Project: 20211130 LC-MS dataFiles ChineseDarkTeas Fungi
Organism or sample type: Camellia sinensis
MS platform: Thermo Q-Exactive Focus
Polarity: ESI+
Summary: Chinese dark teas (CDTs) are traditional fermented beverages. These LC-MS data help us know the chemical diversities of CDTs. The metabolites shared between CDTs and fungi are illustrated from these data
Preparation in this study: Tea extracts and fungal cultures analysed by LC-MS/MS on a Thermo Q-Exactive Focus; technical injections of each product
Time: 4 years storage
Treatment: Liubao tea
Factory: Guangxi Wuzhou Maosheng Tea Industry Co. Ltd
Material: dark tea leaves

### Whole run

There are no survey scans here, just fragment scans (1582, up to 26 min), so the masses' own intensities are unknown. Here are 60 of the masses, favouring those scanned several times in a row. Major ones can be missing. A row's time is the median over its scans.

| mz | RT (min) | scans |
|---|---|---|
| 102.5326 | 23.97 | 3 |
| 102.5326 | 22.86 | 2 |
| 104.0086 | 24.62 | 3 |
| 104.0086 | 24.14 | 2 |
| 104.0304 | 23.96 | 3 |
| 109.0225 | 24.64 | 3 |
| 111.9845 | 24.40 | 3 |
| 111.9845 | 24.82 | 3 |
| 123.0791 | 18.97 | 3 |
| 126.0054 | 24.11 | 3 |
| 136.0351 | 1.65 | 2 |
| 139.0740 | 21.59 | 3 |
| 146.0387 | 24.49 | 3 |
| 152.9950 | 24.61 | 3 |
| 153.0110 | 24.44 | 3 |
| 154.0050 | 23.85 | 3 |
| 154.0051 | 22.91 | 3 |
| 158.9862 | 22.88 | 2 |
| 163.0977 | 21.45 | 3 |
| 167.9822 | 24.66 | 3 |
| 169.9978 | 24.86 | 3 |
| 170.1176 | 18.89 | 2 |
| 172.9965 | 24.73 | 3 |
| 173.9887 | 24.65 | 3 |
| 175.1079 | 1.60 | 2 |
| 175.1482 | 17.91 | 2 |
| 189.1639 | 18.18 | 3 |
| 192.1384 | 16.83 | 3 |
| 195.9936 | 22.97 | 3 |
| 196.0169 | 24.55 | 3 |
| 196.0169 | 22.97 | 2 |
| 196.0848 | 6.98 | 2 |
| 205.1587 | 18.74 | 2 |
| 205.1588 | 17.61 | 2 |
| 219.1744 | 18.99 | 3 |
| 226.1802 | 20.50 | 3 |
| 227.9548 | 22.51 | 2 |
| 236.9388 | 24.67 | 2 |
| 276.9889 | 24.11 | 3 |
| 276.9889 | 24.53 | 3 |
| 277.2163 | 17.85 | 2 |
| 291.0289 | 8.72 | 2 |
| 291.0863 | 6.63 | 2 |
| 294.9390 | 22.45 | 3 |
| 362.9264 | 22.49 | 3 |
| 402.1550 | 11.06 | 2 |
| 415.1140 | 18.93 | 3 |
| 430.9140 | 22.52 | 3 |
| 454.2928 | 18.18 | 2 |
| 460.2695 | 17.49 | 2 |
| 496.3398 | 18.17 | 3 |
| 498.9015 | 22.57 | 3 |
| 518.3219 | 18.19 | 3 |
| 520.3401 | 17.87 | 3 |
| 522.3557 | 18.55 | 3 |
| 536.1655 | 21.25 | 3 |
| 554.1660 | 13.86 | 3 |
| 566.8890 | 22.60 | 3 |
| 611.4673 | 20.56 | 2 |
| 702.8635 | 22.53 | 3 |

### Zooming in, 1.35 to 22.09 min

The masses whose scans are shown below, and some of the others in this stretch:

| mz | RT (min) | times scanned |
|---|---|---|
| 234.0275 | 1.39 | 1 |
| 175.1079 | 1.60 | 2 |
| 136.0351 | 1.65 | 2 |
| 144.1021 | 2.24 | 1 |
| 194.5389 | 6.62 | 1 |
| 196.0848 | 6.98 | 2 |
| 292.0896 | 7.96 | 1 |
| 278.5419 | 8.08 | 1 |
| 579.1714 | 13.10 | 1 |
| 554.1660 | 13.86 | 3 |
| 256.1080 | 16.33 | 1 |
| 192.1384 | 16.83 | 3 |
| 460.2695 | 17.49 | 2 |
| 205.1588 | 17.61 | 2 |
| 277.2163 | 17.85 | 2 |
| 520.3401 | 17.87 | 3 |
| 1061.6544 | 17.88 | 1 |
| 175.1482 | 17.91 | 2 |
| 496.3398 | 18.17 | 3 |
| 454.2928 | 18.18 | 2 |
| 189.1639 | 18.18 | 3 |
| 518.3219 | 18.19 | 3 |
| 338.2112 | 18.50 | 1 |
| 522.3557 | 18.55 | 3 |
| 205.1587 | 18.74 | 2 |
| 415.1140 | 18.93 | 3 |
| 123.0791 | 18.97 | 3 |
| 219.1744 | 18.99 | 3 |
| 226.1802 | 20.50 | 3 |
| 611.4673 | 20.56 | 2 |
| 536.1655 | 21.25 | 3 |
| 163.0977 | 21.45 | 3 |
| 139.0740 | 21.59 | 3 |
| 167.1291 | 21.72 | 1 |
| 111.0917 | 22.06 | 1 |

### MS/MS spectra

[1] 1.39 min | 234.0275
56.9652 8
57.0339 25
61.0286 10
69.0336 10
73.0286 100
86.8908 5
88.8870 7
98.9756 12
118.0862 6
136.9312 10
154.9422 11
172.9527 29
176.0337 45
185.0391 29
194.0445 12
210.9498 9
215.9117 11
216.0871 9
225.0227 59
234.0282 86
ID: Low-mass fragments fit 73.0286 C3H5O2+, 69.0336 C4H5O+, 61.0286 C2H5O2+, 57.0339 C3H5O+.

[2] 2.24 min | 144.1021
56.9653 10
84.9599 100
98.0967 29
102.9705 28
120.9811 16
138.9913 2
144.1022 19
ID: The ion is C7H14NO2+. Some main peaks are unassigned, so the spectrum may be mixed.

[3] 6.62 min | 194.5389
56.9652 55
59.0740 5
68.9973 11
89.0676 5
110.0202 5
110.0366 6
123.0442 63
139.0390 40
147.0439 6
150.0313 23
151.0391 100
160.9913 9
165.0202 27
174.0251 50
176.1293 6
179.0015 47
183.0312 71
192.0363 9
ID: No annotation.

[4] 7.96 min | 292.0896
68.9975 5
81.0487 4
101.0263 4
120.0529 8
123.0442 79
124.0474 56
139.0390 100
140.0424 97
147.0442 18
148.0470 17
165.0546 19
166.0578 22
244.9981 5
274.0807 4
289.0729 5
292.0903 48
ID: [M+H]+ of C15H14O6, probably epicatechin, Oc1cc(O)c2c(c1)OC(c1ccc(O)c(O)c1)C(O)C2. Estimated probability 0.76. Class: Flavonoids. The selected precursor is its M+1 isotope peak.

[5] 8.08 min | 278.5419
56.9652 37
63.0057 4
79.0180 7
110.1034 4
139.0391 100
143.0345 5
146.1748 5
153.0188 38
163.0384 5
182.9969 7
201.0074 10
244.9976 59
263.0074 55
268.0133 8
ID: Not annotated.

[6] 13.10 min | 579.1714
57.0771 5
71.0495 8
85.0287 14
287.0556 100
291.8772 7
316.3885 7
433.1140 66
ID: Tentatively Kaempferitrin, CC1OC(Oc2cc(O)c3c(=O)c(OC4OC(C)C(O)C(O)C4O)c(-c4ccc(O)cc4)oc3c2)C(O)C(O)C1O or a related isomer (C27H30O14, [M+H]+). Estimated probability 0.57. Class: Flavonoids.
Annotated peaks: m/z 71.0495 C4H7O+; m/z 85.0287 C4H5O2+; m/z 287.0556 C15H11O6+; m/z 433.1140 C21H21O10+

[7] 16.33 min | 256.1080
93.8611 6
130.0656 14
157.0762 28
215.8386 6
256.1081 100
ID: Ion formula probably C14H14N3O2+. Estimated probability 0.64.
Annotated peaks: m/z 130.0656 C9H8N+; m/z 157.0762 C10H9N2+; m/z 256.1081 C14H14N3O2+ (precursor)

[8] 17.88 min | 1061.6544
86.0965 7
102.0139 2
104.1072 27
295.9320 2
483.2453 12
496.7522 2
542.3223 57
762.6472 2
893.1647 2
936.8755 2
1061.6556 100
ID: The ion is C52H100N2NaO14P2+.

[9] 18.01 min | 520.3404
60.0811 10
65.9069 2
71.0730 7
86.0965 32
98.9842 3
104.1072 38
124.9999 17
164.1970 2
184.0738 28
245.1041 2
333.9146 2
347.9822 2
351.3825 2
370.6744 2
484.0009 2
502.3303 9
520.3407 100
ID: LPC 18:2, C26H50NO7P, [M+H]+; lysophosphatidylcholine by its class-specific fragments. Double-bond position and branching are not determined.
Annotated peaks: m/z 60.0811 C3H10N+; m/z 86.0965 C5H12N+; m/z 98.9842 H4O4P+; m/z 104.1072 C5H14NO+; m/z 124.9999 C2H6O4P+; m/z 184.0738 C5H15NO4P+; m/z 502.3303 C26H49NO6P+; m/z 520.3407 C26H51NO7P+ (precursor)

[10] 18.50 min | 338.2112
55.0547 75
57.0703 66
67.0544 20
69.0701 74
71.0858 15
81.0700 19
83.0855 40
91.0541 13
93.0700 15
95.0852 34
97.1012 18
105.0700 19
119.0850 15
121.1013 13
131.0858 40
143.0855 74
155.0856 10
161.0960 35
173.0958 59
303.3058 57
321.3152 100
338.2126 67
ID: Low-mass fragments fit 161.0960 C11H13O+, 155.0856 C12H11+, 143.0855 C11H11+, 131.0858 C10H11+, 121.1013 C9H13+, 105.0700 C8H9+, 97.1012 C7H13+, 95.0852 C7H11+, 93.0700 C7H9+, 91.0541 C7H7+, 83.0855 C6H11+, 81.0700 C6H9+, 71.0858 C5H11+, 69.0701 C5H9+, 67.0544 C5H7+, 57.0703 C4H9+, 55.0547 C4H7+.

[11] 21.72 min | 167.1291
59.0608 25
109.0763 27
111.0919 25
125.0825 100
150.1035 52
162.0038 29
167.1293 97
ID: The ion is C8H15N4+. A better scan would help confirm this. Estimated probability 0.95.
Annotated peaks: m/z 59.0608 C2H7N2+; m/z 109.0763 C6H9N2+; m/z 111.0919 C6H11N2+; m/z 125.0825 C5H9N4+; m/z 150.1035 C8H12N3+; m/z 167.1293 C8H15N4+ (precursor)

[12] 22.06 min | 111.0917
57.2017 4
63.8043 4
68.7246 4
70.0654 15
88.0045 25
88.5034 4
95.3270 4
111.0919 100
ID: The ion is C6H11N2+. A better scan would help confirm this.

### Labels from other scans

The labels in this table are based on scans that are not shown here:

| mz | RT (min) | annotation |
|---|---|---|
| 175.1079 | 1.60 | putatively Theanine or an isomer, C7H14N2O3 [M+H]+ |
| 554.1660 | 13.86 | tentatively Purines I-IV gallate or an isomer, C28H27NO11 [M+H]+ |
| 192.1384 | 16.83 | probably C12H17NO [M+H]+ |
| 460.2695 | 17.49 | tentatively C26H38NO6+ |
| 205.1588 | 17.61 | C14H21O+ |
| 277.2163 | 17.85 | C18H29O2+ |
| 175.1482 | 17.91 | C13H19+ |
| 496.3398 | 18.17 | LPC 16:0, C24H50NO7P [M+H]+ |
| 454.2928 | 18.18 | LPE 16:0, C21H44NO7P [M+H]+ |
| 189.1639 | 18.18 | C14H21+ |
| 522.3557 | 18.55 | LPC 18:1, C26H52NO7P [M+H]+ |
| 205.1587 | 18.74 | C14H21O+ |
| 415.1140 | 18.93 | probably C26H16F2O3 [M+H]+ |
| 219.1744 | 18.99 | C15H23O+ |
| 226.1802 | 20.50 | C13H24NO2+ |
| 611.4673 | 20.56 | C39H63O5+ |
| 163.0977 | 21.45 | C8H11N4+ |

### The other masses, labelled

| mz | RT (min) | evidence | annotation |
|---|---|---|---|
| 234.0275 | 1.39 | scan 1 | unknown |
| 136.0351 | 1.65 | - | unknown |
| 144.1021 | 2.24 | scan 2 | probably C7H14NO2+ (the spectrum may be mixed) |
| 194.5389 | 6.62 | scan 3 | unknown |
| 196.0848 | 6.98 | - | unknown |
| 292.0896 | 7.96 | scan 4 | perhaps an isotope peak of C15H15O6+ |
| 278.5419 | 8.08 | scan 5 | unknown |
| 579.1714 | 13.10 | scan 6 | tentatively Kaempferitrin or an isomer, C27H30O14 [M+H]+ |
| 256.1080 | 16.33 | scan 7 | tentatively C14H14N3O2+ |
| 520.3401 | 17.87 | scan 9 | LPC 18:2, C26H50NO7P [M+H]+ |
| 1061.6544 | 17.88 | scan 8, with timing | probably [2M+Na]+ of the molecule that gives 520.3401 (LPC 18:2) |
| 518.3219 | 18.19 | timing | probably [M+Na]+ of the molecule that gives 496.3398 (LPC 16:0) |
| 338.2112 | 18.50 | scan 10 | unknown |
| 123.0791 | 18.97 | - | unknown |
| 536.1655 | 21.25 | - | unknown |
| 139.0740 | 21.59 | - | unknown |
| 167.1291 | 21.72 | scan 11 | probably C8H15N4+ |
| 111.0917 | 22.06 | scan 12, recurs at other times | probably C6H11N2+ (perhaps background, or a peak's tail) |

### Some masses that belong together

- At 17.87 min, 2 masses probably come from one molecule, LPC 18:2 (C26H50NO7P): 520.3401 [M+H]+ and 1061.6544 [2M+Na]+.
- At 18.17 min, 2 masses probably come from one molecule, LPC 16:0 (C24H50NO7P): 496.3398 [M+H]+ and 518.3219 [M+Na]+.